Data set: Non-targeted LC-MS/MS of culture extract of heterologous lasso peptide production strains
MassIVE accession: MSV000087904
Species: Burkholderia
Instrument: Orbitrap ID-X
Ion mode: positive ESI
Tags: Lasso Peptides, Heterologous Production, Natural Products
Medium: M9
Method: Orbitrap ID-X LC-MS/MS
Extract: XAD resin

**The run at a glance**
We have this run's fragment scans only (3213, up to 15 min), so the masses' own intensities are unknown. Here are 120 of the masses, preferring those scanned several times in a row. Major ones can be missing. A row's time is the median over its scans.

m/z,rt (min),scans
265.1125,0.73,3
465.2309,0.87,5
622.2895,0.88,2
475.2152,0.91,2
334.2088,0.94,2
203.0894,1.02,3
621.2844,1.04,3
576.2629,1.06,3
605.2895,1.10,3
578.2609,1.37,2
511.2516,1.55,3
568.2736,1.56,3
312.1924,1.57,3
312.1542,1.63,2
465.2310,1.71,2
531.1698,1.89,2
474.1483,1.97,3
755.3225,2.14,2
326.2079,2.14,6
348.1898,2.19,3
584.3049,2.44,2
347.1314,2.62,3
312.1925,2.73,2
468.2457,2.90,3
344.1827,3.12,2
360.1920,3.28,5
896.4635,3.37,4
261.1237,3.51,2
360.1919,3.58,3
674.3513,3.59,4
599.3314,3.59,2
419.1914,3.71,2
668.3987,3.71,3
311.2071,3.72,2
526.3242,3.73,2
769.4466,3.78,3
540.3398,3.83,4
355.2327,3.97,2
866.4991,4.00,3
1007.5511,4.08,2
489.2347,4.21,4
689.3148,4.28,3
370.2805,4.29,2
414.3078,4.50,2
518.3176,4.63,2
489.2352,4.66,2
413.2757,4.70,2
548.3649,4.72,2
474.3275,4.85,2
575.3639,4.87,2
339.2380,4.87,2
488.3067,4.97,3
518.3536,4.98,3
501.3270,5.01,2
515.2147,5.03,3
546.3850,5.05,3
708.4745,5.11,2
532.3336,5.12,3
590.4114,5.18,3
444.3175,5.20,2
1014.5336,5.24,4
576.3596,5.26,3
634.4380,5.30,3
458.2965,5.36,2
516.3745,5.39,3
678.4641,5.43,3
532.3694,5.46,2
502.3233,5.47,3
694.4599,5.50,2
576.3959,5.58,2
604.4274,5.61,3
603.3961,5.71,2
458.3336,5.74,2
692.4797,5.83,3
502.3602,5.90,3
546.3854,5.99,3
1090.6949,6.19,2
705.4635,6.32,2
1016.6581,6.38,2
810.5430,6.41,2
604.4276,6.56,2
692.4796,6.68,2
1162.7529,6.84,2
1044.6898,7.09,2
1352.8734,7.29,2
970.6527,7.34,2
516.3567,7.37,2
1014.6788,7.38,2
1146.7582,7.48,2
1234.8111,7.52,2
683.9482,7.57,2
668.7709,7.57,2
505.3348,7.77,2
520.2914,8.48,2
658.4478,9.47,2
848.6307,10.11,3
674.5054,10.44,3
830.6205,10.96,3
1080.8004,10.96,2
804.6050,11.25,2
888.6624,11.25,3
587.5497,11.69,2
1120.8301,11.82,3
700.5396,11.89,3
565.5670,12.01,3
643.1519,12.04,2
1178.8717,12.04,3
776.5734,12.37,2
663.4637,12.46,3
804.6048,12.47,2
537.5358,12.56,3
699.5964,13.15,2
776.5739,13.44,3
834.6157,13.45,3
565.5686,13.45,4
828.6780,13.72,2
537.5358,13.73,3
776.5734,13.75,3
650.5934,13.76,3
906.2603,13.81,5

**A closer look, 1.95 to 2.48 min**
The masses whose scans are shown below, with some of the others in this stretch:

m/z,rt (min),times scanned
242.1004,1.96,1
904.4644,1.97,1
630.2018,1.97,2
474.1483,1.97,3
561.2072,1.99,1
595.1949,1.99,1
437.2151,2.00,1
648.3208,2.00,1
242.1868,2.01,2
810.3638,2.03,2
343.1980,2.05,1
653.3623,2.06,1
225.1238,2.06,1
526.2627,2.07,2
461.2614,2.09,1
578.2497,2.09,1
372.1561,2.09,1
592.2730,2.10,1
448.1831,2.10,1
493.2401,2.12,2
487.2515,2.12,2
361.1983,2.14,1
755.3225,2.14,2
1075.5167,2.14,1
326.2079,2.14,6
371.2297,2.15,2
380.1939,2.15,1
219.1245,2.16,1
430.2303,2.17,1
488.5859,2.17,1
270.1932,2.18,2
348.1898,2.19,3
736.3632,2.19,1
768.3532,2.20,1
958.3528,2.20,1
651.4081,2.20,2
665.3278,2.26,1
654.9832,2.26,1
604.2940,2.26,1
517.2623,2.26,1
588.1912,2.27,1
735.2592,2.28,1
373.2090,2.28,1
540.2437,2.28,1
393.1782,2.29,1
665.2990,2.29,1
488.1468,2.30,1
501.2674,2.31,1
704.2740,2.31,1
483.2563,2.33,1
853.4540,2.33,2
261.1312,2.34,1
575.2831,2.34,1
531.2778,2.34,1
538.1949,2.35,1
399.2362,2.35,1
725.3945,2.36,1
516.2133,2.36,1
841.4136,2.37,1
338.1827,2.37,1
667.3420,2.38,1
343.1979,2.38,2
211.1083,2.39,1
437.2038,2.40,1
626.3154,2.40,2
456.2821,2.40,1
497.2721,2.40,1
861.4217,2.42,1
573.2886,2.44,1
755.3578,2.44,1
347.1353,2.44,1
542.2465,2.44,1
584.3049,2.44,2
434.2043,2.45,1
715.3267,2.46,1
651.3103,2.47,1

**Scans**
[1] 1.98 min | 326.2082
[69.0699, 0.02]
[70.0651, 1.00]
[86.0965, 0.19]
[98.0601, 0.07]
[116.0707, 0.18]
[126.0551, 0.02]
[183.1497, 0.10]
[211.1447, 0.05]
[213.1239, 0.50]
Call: Tentatively Ile-Pro-Pro, CCC(C)C(N)C(=O)N1CCCC1C(=O)N1CCCC1C(=O)O or a related isomer (C16H27N3O4, [M+H]+). (p = 0.57).
Assigned peaks:
  70.0651 = C4H8N+
  86.0965 = C5H12N+
  98.0601 = C5H8NO+
  116.0707 = C5H10NO2+
  183.1497 = C10H19N2O+ (loss of C6H9NO3)
  211.1447 = C11H19N2O2+ (loss of C5H9NO2)
  213.1239 = C10H17N2O3+ (loss of C6H11NO)

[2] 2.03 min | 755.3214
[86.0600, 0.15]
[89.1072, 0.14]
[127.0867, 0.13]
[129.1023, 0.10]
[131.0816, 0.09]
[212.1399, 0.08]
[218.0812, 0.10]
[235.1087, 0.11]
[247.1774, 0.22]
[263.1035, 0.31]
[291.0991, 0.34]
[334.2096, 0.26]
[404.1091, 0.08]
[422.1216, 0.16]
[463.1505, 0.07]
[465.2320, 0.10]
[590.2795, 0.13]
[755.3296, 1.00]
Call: Fragments with one fitting formula: 131.0816 C5H11N2O2+, 129.1023 C6H13N2O+, 127.0867 C6H11N2O+, 89.1072 C4H13N2+, 86.0600 C4H8NO+.

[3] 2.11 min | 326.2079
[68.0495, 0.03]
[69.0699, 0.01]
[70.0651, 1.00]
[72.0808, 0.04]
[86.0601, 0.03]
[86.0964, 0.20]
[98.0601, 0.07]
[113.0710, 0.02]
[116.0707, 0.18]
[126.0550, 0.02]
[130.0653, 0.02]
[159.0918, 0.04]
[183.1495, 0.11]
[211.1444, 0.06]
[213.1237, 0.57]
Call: The ion is C16H28N3O4+. (p = 1.00). Likely class: Polypeptides.
Assigned peaks:
  70.0651 = C4H8N+
  86.0964 = C5H12N+
  98.0601 = C5H8NO+
  116.0707 = C5H10NO2+
  183.1495 = C10H19N2O+ (loss of C6H9NO3)
  211.1444 = C11H19N2O2+ (loss of C5H9NO2)
  213.1237 = C10H17N2O3+ (loss of C6H11NO)

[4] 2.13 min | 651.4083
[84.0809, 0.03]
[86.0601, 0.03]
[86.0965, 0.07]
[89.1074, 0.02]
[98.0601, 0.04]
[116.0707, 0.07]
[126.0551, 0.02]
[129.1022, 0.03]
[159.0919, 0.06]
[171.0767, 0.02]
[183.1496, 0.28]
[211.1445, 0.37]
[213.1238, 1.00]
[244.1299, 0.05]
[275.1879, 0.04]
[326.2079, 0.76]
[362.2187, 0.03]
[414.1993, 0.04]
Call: Comes out with scan 1, and the two masses fit one molecule, C16H27N3O4, as [M+H]+ there and [2M+H]+ here. That would make the ion C32H55N6O8+.
Assigned peaks:
  86.0965 = C5H12N+
  116.0707 = C5H10NO2+
  159.0919 = C10H11N2+
  183.1496 = C10H19N2O+
  211.1445 = C11H19N2O2+
  213.1238 = C10H17N2O3+
  244.1299 = C10H18N3O4+
  326.2079 = C16H28N3O4+

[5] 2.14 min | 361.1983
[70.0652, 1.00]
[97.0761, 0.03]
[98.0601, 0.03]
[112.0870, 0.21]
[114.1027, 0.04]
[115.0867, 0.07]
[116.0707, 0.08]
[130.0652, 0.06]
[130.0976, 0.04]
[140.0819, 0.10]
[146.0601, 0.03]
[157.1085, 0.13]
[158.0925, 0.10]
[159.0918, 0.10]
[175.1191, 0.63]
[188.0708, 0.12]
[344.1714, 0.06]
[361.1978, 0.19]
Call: C17H25N6O3+; most likely C17H24N6O3 as [M+H]+. No structure assigned. (p = 0.96).
Ranked candidates for C17H24N6O3 [M+H]+:
  N=C(N)NCCCC(N)C(=O)NC(Cc1c[nH]c2ccccc12)C(=O)O (0.19)
  other (0.81)
Assigned peaks:
  70.0652 = C4H8N+
  112.0870 = C5H10N3+
  115.0867 = C5H11N2O+
  116.0707 = C5H10NO2+
  130.0652 = C9H8N+
  140.0819 = C6H10N3O+
  157.1085 = C6H13N4O+
  158.0925 = C6H12N3O2+
  159.0918 = C10H11N2+
  175.1191 = C6H15N4O2+ (loss of C11H10N2O)
  188.0708 = C11H10NO2+ (loss of C6H15N5O)
  344.1714 = C17H22N5O3+ (loss of NH3)
  361.1978 = precursor

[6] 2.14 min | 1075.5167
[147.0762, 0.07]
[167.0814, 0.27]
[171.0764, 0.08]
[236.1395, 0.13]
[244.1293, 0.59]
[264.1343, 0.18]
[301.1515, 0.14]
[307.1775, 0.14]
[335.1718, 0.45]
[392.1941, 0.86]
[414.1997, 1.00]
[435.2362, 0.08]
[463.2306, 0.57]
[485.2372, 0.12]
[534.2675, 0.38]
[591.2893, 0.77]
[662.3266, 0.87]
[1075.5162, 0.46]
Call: Fragments with one fitting formula: 171.0764 C7H11N2O3+, 167.0814 C8H11N2O2+, 147.0762 C5H11N2O3+.

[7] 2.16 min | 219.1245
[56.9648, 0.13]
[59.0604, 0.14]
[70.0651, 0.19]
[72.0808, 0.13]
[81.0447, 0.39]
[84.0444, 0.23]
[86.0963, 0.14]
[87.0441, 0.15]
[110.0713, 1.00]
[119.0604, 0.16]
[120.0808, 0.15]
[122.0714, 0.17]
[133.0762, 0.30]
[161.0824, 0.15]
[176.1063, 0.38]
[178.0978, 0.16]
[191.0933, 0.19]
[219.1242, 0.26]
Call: Tentative composition C11H15N4O+. (p = 0.75).
Assigned peaks:
  59.0604 = C2H7N2+ (loss of C9H8N2O)
  70.0651 = C4H8N+ (loss of C7H7N3O)
  72.0808 = C4H10N+ (loss of C7H5N3O)
  81.0447 = C4H5N2+ (loss of C7H10N2O)
  84.0444 = C4H6NO+ (loss of C7H9N3)
  86.0963 = C5H12N+ (loss of C6H3N3O)
  110.0713 = C5H8N3+ (loss of C6H7NO)
  119.0604 = C7H7N2+ (loss of C4H8N2O)
  120.0808 = C8H10N+ (loss of C3H5N3O)
  122.0714 = C6H8N3+ (loss of C5H7NO)
  161.0824 = C8H9N4+ (loss of C3H6O)
  178.0978 = C9H12N3O+ (loss of C2H3N)
  191.0933 = C9H11N4O+ (loss of C2H4)
  219.1242 = precursor

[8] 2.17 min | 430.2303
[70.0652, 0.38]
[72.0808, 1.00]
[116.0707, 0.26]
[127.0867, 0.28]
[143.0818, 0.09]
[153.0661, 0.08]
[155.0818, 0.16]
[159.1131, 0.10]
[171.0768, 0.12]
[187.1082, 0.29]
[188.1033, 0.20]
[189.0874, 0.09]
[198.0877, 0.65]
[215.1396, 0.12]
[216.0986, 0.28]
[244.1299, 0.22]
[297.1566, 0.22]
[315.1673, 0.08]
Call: C18H32N5O7+; most likely C18H31N5O7 as [M+H]+. No structure assigned. (p = 1.00).
Assigned peaks:
  70.0652 = C4H8N+
  72.0808 = C4H10N+
  116.0707 = C5H10NO2+
  127.0867 = C6H11N2O+
  143.0818 = C6H11N2O2+
  153.0661 = C7H9N2O2+
  155.0818 = C7H11N2O2+
  159.1131 = C7H15N2O2+
  171.0768 = C7H11N2O3+
  187.1082 = C8H15N2O3+
  188.1033 = C7H14N3O3+
  189.0874 = C7H13N2O4+
  198.0877 = C8H12N3O3+
  215.1396 = C10H19N2O3+
  216.0986 = C8H14N3O4+
  244.1299 = C10H18N3O4+ (loss of C8H14N2O3)
  297.1566 = C13H21N4O4+ (loss of C5H11NO3)

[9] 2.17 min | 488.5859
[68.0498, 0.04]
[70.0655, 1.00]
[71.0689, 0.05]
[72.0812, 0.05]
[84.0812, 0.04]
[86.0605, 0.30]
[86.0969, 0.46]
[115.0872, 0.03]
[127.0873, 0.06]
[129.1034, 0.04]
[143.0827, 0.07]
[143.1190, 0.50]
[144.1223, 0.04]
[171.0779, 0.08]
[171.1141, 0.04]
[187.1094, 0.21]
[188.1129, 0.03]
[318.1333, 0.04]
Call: Fragments with one fitting formula: 86.0969 C5H12N+, 86.0605 C4H8NO+, 72.0812 C4H10N+, 70.0655 C4H8N+. Often a marker: 86.0969 (leucine or isoleucine immonium), 70.0655 (proline immonium); isomers are possible.

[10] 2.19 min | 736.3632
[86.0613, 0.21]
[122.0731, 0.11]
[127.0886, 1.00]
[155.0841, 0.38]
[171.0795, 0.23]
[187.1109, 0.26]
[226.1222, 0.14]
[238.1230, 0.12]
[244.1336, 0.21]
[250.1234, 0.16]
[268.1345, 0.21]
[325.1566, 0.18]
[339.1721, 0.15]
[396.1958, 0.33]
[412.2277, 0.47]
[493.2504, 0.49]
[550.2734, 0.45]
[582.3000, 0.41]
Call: C32H50N9O11+; most likely C32H49N9O11 as [M+H]+. No structure assigned. This scan alone may not settle the call. (p = 0.74).
Ranked candidates for C32H49N9O11 [M+H]+:
  CC(NC(=O)C1CCCN1C(=O)CNC(=O)C(C)NC(=O)C1CCCN1C(=O)CNC(=O)C1CC(O)CN1C(=O)C1CCCN1C(=O)CN)C(=O)O (in silico) (0.11)
  other (0.89)
Assigned peaks:
  122.0731 = C8H10O+•
  171.0795 = C10H9N3+•
  187.1109 = C13H15O+
  226.1222 = C15H16NO+
  238.1230 = C16H16NO+
  244.1336 = C15H18NO2+
  250.1234 = C17H16NO+
  325.1566 = C22H19N3+•
  339.1721 = C23H21N3+•
  582.3000 = C24H40N9O8+ (loss of C8H10O3)

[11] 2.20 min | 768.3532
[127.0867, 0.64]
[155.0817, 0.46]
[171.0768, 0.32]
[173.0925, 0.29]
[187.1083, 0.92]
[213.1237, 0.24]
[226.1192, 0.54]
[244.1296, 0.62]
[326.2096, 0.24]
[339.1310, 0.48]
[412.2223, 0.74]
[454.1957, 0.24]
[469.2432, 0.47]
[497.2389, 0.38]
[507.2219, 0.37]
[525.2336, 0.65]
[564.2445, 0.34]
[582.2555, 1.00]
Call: Fragments with one fitting formula: 173.0925 C7H13N2O3+, 171.0768 C7H11N2O3+, 155.0817 C7H11N2O2+, 127.0867 C6H11N2O+.

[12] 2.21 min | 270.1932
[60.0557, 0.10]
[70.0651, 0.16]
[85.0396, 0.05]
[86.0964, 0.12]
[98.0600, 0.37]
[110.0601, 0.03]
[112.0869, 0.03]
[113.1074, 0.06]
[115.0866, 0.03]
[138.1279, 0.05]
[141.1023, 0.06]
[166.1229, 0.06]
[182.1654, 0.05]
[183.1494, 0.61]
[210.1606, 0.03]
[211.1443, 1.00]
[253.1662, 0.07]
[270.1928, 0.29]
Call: C12H24N5O2+; most likely C12H23N5O2 as [M+H]+. No structure assigned. (p = 1.00).
Ranked candidates for C12H23N5O2 [M+H]+:
  cyclo(L-Leu-Arg), CC(C)CC1NC(=O)C(CCCNC(=N)N)NC1=O (0.44)
  CCC(C)C1NC(=O)C(CCCNC(=N)N)NC1=O (in silico) (0.07)
  other (0.49)
Assigned peaks:
  70.0651 = C4H8N+
  85.0396 = C3H5N2O+ (loss of C9H19N3O)
  86.0964 = C5H12N+ (loss of C7H12N4O2)
  98.0600 = C5H8NO+ (loss of C7H16N4O)
  113.1074 = C6H13N2+ (loss of C6H11N3O2)
  138.1279 = C9H16N+ (loss of C3H8N4O2)
  141.1023 = C7H13N2O+ (loss of C5H11N3O)
  166.1229 = C10H16NO+ (loss of C2H8N4O)
  182.1654 = C10H20N3+ (loss of C2H4N2O2)
  183.1494 = C10H19N2O+ (loss of C2H5N3O)
  211.1443 = C11H19N2O2+ (loss of CH5N3)
  253.1662 = C12H21N4O2+ (loss of NH3)
  270.1928 = precursor

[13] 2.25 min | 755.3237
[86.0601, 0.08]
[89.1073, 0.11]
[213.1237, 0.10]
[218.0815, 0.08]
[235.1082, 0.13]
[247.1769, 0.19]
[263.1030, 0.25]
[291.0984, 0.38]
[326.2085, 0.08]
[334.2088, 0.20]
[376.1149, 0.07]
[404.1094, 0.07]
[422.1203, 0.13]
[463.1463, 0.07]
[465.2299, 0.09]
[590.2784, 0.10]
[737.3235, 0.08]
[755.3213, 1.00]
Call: Fragments with one fitting formula: 89.1073 C4H13N2+, 86.0601 C4H8NO+.

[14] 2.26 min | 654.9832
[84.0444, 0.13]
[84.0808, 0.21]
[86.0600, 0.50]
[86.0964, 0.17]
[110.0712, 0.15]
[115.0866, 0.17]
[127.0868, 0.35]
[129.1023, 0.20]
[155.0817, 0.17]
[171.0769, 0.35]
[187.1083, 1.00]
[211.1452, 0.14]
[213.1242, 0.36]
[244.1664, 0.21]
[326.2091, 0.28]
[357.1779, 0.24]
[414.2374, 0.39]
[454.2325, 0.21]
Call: Fragments with one fitting formula: 171.0769 C7H11N2O3+, 155.0817 C7H11N2O2+, 129.1023 C6H13N2O+, 127.0868 C6H11N2O+, 115.0866 C5H11N2O+, 110.0712 C5H8N3+, 86.0964 C5H12N+, 86.0600 C4H8NO+, 84.0808 C5H10N+, 84.0444 C4H6NO+. Often a marker: 86.0964 (leucine or isoleucine immonium), 84.0808 (lysine or pipecolate immonium); isomers are possible.

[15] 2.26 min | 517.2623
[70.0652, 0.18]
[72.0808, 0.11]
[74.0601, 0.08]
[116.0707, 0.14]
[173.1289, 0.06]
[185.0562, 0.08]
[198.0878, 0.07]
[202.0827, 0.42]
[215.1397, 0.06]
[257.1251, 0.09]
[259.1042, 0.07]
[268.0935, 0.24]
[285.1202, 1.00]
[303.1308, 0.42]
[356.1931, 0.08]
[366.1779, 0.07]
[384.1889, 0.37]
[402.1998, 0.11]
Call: C21H37N6O9+; most likely C21H36N6O9 as [M+H]+. No structure assigned. (p = 0.99). Likely class: Carboxylic acids and derivatives.
Assigned peaks:
  70.0652 = C4H8N+
  72.0808 = C4H10N+
  74.0601 = C3H8NO+
  116.0707 = C5H10NO2+
  173.1289 = C8H17N2O2+
  198.0878 = C8H12N3O3+
  202.0827 = C7H12N3O4+
  215.1397 = C10H19N2O3+
  257.1251 = C10H17N4O4+
  259.1042 = C9H15N4O5+
  268.0935 = C11H14N3O5+
  285.1202 = C11H17N4O5+
  303.1308 = C11H19N4O6+
  356.1931 = C15H26N5O5+ (loss of C6H11NO4)
  366.1779 = C16H24N5O5+ (loss of C5H13NO4)

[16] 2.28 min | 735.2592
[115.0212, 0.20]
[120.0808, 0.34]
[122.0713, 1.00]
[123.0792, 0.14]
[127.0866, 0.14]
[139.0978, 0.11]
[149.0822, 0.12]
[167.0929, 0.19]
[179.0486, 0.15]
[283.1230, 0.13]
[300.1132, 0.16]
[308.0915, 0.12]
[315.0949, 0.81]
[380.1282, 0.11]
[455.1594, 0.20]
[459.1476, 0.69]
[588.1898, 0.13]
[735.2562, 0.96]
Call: Fragments with one fitting formula: 167.0929 C7H11N4O+, 149.0822 C7H9N4+, 139.0978 C6H11N4+, 127.0866 C6H11N2O+, 122.0713 C6H8N3+, 120.0808 C8H10N+. Often a marker: 120.0808 (phenylalanine immonium); isomers are possible.

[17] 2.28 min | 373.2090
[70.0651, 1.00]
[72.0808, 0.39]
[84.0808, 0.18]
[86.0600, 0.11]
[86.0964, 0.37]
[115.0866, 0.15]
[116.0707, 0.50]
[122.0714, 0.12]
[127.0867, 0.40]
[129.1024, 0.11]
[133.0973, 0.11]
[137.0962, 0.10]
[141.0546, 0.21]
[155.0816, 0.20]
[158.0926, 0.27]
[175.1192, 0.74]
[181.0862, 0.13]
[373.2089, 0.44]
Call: C16H29N4O6+; most likely C16H28N4O6 as [M+H]+. No structure assigned. (p = 0.95).
Assigned peaks:
  70.0651 = C4H8N+
  72.0808 = C4H10N+
  84.0808 = C5H10N+
  86.0600 = C4H8NO+
  86.0964 = C5H12N+
  115.0866 = C5H11N2O+
  116.0707 = C5H10NO2+
  122.0714 = C6H8N3+
  127.0867 = C6H11N2O+
  129.1024 = C6H13N2O+
  137.0962 = C9H13O+
  141.0546 = C7H9O3+
  155.0816 = C7H11N2O2+
  158.0926 = C6H12N3O2+
  175.1192 = C6H15N4O2+ (loss of C10H14O4)
  181.0862 = C10H13O3+ (loss of C6H16N4O3)
  373.2089 = precursor

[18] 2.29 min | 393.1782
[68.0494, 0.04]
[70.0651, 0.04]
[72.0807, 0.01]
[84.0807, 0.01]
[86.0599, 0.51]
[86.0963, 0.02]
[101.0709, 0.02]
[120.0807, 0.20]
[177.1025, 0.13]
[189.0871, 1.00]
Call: C18H25N4O6+; most likely C18H24N4O6 as [M+H]+. No structure assigned. (p = 1.00). Likely class: Carboxylic acids and derivatives.
Ranked candidates for C18H24N4O6 [M+H]+:
  NC(Cc1ccccc1)C(=O)NCC(=O)N1CC(O)CC1C(=O)NCC(=O)O (in silico) (0.19)
  NCC(=O)NC(Cc1ccccc1)C(=O)N1CC(O)CC1C(=O)NCC(=O)O (in silico) (0.03)
  other (0.78)
Assigned peaks:
  68.0494 = C4H6N+
  70.0651 = C4H8N+
  86.0599 = C4H8NO+
  120.0807 = C8H10N+
  189.0871 = C7H13N2O4+

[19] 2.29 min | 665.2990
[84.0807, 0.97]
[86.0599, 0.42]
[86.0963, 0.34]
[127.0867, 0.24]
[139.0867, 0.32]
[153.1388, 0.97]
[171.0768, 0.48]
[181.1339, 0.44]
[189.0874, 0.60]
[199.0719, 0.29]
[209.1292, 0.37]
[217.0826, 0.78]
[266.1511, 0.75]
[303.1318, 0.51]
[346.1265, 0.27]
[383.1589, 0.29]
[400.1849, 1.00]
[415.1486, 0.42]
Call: C26H45N6O14+; most likely C26H44N6O14 as [M+H]+. No structure assigned. (p = 0.88). Likely class: Polypeptides. This scan alone may not settle the call.
Assigned peaks:
  84.0807 = C5H10N+
  86.0599 = C4H8NO+
  86.0963 = C5H12N+
  127.0867 = C6H11N2O+
  139.0867 = C7H11N2O+
  153.1388 = C9H17N2+
  171.0768 = C7H11N2O3+
  181.1339 = C10H17N2O+
  209.1292 = C11H17N2O2+
  266.1511 = C15H22O4+•
  400.1849 = C18H28N2O8+•
  415.1486 = C18H25NO10+•

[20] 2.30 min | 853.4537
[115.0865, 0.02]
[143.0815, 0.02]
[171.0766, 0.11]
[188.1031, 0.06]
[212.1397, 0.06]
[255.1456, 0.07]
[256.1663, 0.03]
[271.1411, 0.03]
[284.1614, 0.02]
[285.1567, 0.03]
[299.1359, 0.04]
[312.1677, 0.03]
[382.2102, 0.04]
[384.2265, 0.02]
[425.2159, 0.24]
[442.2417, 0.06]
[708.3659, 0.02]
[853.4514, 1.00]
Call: Tentative composition C36H61N12O12+. (p = 0.63).
Assigned peaks:
  115.0865 = C5H11N2O+
  143.0815 = C6H11N2O2+
  171.0766 = C7H11N2O3+
  188.1031 = C7H14N3O3+
  212.1397 = C10H18N3O2+
  255.1456 = C11H19N4O3+
  256.1663 = C12H22N3O3+
  382.2102 = C18H24N9O+
  384.2265 = C18H26N9O+
  442.2417 = C18H32N7O6+
  853.4514 = precursor

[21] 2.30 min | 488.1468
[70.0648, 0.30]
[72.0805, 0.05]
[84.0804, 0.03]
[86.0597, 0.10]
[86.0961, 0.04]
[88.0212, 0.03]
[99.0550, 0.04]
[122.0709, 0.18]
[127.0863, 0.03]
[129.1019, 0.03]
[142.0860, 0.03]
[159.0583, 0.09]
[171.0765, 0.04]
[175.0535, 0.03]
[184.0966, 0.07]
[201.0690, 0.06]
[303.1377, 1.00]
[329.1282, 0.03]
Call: Fragments with one fitting formula: 122.0709 C6H8N3+, 86.0597 C4H8NO+, 72.0805 C4H10N+, 70.0648 C4H8N+. Often a marker: 70.0648 (proline immonium); isomers are possible.

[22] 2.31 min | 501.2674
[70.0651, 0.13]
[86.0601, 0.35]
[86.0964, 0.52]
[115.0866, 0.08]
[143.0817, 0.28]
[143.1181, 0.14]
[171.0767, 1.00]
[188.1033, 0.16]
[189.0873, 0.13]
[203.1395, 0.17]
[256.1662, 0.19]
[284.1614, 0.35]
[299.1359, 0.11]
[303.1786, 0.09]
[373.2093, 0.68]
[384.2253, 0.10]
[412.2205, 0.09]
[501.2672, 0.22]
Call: C21H37N6O8+; most likely C21H36N6O8 as [M+H]+. No structure assigned. (p = 0.93).
Ranked candidates for C21H36N6O8 [M+H]+:
  CCC(C)C(NC(=O)CNC(=O)C1CC(O)CN1C(=O)C(C)NC(=O)CN)C(=O)NC(C)C(=O)O (in silico) (0.11)
  other (0.89)
Assigned peaks:
  70.0651 = C4H8N+
  86.0601 = C4H8NO+
  86.0964 = C5H12N+
  115.0866 = C5H11N2O+
  143.0817 = C6H11N2O2+
  143.1181 = C7H15N2O+
  171.0767 = C7H11N2O3+
  188.1033 = C7H14N3O3+
  189.0873 = C7H13N2O4+
  203.1395 = C9H19N2O3+
  256.1662 = C12H22N3O3+
  284.1614 = C13H22N3O4+
  299.1359 = C12H19N4O5+
  501.2672 = precursor

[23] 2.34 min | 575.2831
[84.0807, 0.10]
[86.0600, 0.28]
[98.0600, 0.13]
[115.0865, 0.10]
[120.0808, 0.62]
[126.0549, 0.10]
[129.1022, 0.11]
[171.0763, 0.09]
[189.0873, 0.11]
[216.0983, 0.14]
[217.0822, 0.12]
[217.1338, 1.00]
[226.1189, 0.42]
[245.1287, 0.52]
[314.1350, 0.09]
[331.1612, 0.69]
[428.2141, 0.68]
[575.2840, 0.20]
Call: Likely NC(=O)CCC(NC(=O)C1CCCN1C(=O)C1CCCN1C(=O)C(N)Cc1ccccc1)C(=O)NC(CO)C(=O)O or a close isomer (C27H38N6O8, [M+H]+). (p = 0.76).
Assigned peaks:
  84.0807 = C5H10N+
  86.0600 = C4H8NO+
  98.0600 = C5H8NO+
  115.0865 = C5H11N2O+
  120.0808 = C8H10N+
  126.0549 = C6H8NO2+
  129.1022 = C6H13N2O+
  171.0763 = C7H11N2O3+
  189.0873 = C7H13N2O4+
  216.0983 = C8H14N3O4+
  217.0822 = C8H13N2O5+
  217.1338 = C13H17N2O+
  226.1189 = C10H16N3O3+
  245.1287 = C14H17N2O2+
  314.1350 = C13H20N3O6+
  331.1612 = C13H23N4O6+
  428.2141 = C18H30N5O7+ (loss of C9H9NO)
  575.2840 = precursor

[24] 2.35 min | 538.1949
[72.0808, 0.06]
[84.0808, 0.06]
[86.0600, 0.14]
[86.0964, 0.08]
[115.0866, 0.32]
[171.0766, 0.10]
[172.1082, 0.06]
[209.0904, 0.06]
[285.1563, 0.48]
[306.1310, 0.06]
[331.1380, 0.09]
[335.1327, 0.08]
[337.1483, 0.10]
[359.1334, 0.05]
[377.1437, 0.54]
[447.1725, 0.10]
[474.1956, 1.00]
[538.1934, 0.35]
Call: Fragments with one fitting formula: 172.1082 C7H14N3O2+, 171.0766 C7H11N2O3+, 115.0866 C5H11N2O+, 86.0964 C5H12N+, 86.0600 C4H8NO+, 84.0808 C5H10N+, 72.0808 C4H10N+.

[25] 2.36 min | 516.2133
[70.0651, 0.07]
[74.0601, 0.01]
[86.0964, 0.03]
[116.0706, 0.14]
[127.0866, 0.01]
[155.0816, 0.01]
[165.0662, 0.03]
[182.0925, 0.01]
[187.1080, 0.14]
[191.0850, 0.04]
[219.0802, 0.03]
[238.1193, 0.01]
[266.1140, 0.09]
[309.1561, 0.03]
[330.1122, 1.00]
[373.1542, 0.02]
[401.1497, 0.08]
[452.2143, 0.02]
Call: Fragments with one fitting formula: 116.0706 C5H10NO2+, 70.0651 C4H8N+. Ranked ion formulas (unconfirmed): C29H30N3O6+, score 0.24.

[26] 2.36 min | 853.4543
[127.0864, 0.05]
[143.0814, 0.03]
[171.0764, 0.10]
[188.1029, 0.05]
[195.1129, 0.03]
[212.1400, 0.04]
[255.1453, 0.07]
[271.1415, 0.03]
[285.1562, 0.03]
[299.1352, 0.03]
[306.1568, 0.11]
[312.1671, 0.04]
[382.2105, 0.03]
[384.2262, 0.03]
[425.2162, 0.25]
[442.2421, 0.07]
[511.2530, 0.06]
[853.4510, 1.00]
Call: Fragments with one fitting formula: 171.0764 C7H11N2O3+, 143.0814 C6H11N2O2+, 127.0864 C6H11N2O+.

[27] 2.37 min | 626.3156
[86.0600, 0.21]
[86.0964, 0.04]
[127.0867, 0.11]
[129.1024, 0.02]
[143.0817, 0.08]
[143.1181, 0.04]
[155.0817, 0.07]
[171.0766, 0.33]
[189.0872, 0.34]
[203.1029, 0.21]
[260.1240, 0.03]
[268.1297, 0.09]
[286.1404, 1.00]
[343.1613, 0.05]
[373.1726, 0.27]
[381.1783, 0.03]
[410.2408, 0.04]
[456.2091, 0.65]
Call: C27H44N7O10+; most likely C27H43N7O10 as [M+H]+. No structure assigned. (p = 0.84).
Assigned peaks:
  86.0600 = C4H8NO+
  127.0867 = C6H11N2O+
  143.0817 = C6H11N2O2+
  143.1181 = C7H15N2O+
  155.0817 = C7H11N2O2+
  171.0766 = C7H11N2O3+
  189.0872 = C7H13N2O4+
  203.1029 = C8H15N2O4+
  343.1613 = C14H23N4O6+
  373.1726 = C15H25N4O7+
  456.2091 = C19H30N5O8+ (loss of C8H14N2O2)

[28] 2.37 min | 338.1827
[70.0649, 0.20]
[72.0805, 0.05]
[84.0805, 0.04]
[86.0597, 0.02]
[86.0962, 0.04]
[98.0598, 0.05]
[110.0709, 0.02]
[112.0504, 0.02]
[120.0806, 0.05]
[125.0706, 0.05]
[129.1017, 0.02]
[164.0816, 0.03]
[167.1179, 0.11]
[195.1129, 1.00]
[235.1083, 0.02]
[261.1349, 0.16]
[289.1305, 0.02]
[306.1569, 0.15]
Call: C15H24N5O4+; most likely C15H23N5O4 as [M+H]+. No structure assigned. This scan alone may not settle the call. (p = 0.72).
Ranked candidates for C15H23N5O4 [M+H]+:
  Kyotorphin, N=C(N)NCCCC(NC(=O)C(N)Cc1ccc(O)cc1)C(=O)O (0.17)
  Arginyltyrosine, N=C(N)NCCCC(N)C(=O)NC(Cc1ccc(O)cc1)C(=O)O (0.13)
  other (0.70)
Assigned peaks:
  70.0649 = C4H8N+
  72.0805 = C4H10N+
  98.0598 = C5H8NO+
  120.0806 = C8H10N+
  125.0706 = C6H9N2O+
  167.1179 = C9H15N2O+ (loss of C6H9N3O3)
  195.1129 = C10H15N2O2+ (loss of C5H9N3O2)
  261.1349 = C13H17N4O2+ (loss of C2H7NO2)
  306.1569 = C14H20N5O3+ (loss of CH4O)

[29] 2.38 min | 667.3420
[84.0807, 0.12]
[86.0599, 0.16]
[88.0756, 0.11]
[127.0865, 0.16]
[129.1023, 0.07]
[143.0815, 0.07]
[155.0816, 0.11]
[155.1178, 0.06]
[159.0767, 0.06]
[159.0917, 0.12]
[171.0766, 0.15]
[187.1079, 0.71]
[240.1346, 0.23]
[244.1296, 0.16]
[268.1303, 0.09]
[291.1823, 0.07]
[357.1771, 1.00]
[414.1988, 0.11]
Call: C29H47N8O10+; most likely C29H46N8O10 as [M+H]+. No structure assigned. This scan alone may not settle the call. (p = 0.88).
Assigned peaks:
  84.0807 = C5H10N+
  86.0599 = C4H8NO+
  88.0756 = C4H10NO+
  127.0865 = C6H11N2O+
  129.1023 = C6H13N2O+
  143.0815 = C6H11N2O2+
  155.0816 = C7H11N2O2+
  155.1178 = C8H15N2O+
  159.0767 = C6H11N2O3+
  159.0917 = C10H11N2+
  171.0766 = C7H11N2O3+
  187.1079 = C8H15N2O3+
  240.1346 = C11H18N3O3+
  268.1303 = C13H14N7+
  291.1823 = C15H23N4O2+
  414.1988 = C17H28N5O7+

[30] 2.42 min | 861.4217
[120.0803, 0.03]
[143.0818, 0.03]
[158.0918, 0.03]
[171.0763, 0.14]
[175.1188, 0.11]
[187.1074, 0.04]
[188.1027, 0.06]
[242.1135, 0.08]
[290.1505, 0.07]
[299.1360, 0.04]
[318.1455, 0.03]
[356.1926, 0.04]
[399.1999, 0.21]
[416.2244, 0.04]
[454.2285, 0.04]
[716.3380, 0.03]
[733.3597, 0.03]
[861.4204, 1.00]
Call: Fragments with one fitting formula: 171.0763 C7H11N2O3+, 143.0818 C6H11N2O2+, 120.0803 C8H10N+.

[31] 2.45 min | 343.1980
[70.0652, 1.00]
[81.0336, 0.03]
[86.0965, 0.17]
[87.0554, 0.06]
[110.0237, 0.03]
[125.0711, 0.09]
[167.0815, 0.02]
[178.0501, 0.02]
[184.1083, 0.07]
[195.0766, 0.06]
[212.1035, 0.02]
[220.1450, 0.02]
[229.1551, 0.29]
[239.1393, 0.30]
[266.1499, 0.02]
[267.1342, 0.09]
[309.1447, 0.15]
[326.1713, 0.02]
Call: Tentatively Asn-Pro-Ile, CCC(C)C(NC(=O)C1CCCN1C(=O)C(N)CC(N)=O)C(=O)O or a related isomer (C15H26N4O5, [M+H]+). (p = 0.52).
Ranked candidates for C15H26N4O5 [M+H]+:
  Asn-Pro-Ile, CCC(C)C(NC(=O)C1CCCN1C(=O)C(N)CC(N)=O)C(=O)O (0.14)
  Asn-Pro-Leu, CC(C)CC(NC(=O)C1CCCN1C(=O)C(N)CC(N)=O)C(=O)O (0.08)
  other (0.78)
Assigned peaks:
  70.0652 = C4H8N+
  86.0965 = C5H12N+
  87.0554 = C3H7N2O+
  125.0711 = C6H9N2O+
  184.1083 = C8H14N3O2+ (loss of C7H13NO3)
  195.0766 = C9H11N2O3+ (loss of C6H16N2O2)
  229.1551 = C11H21N2O3+ (loss of C4H6N2O2)
  239.1393 = C12H19N2O3+ (loss of C3H8N2O2)
  267.1342 = C13H19N2O4+ (loss of C2H8N2O)

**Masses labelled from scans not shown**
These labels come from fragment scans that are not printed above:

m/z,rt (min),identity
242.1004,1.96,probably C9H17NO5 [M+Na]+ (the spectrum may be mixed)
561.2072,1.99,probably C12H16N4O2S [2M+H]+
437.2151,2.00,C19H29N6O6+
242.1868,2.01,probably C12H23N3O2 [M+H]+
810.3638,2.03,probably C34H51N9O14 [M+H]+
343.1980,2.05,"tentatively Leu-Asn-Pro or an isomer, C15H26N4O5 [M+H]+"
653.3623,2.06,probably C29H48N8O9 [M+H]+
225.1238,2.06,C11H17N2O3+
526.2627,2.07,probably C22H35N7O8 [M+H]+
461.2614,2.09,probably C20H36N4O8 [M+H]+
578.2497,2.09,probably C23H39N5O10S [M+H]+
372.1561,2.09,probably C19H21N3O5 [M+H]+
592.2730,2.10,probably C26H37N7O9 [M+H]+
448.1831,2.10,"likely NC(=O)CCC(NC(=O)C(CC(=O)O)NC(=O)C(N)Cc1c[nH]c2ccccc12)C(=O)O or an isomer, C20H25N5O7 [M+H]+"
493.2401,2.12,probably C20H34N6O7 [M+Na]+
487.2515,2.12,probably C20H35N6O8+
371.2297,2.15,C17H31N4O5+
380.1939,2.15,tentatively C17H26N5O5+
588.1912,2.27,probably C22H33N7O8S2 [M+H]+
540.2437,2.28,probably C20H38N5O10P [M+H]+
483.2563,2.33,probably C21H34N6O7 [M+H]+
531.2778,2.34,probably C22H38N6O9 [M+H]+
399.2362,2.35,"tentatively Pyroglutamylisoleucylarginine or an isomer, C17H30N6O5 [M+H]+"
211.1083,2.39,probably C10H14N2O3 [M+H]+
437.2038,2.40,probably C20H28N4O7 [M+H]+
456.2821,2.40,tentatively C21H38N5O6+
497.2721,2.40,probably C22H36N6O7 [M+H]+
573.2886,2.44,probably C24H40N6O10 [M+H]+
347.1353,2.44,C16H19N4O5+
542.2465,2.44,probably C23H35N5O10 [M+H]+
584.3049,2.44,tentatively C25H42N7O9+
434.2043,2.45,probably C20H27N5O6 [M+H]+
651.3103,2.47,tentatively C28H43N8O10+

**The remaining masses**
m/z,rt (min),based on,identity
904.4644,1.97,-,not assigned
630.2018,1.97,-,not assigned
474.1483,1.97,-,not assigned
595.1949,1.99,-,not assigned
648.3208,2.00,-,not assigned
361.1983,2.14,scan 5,probably C17H24N6O3 [M+H]+
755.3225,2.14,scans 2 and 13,not assigned
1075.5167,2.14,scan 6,not assigned
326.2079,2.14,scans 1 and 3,"tentatively Ile-Pro-Pro or an isomer, C16H27N3O4 [M+H]+"
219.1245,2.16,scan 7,tentatively C11H15N4O+
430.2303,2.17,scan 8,probably C18H31N5O7 [M+H]+
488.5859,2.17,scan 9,not assigned
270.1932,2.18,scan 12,probably C12H23N5O2 [M+H]+
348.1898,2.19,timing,probably [M+Na]+ of the molecule that gives 326.2079 (tentatively Ile-Pro-Pro or an isomer)
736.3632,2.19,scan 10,probably C32H49N9O11 [M+H]+
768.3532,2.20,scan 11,not assigned
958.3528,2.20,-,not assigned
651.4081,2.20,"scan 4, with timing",probably [2M+H]+ of the molecule that gives 326.2079 (tentatively Ile-Pro-Pro or an isomer)
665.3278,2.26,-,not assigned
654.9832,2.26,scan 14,not assigned
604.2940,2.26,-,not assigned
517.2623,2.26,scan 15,probably C21H36N6O9 [M+H]+
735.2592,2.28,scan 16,not assigned
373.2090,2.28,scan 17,probably C16H28N4O6 [M+H]+
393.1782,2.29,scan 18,probably C18H24N4O6 [M+H]+
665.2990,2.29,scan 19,probably C26H44N6O14 [M+H]+
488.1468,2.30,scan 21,not assigned
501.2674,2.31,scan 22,probably C21H36N6O8 [M+H]+
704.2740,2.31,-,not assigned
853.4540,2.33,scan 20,tentatively C36H61N12O12+
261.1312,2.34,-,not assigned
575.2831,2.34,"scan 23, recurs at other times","likely NC(=O)CCC(NC(=O)C1CCCN1C(=O)C1CCCN1C(=O)C(N)Cc1ccccc1)C(=O)NC(CO)C(=O)O or an isomer, C27H38N6O8 [M+H]+ (perhaps background, or a peak's tail)"
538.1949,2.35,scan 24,not assigned
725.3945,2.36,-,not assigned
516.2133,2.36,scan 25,not assigned
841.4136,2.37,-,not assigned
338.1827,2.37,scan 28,probably C15H23N5O4 [M+H]+
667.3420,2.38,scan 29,probably C29H46N8O10 [M+H]+
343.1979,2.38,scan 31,"tentatively Asn-Pro-Ile or an isomer, C15H26N4O5 [M+H]+"
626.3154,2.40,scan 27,probably C27H43N7O10 [M+H]+
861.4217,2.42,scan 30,not assigned
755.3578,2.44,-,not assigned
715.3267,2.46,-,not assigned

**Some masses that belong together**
- At 2.14 min, 3 masses probably come from one molecule, tentatively Ile-Pro-Pro or an isomer (C16H27N3O4): 326.2079 [M+H]+, 348.1898 [M+Na]+ and 651.4081 [2M+H]+.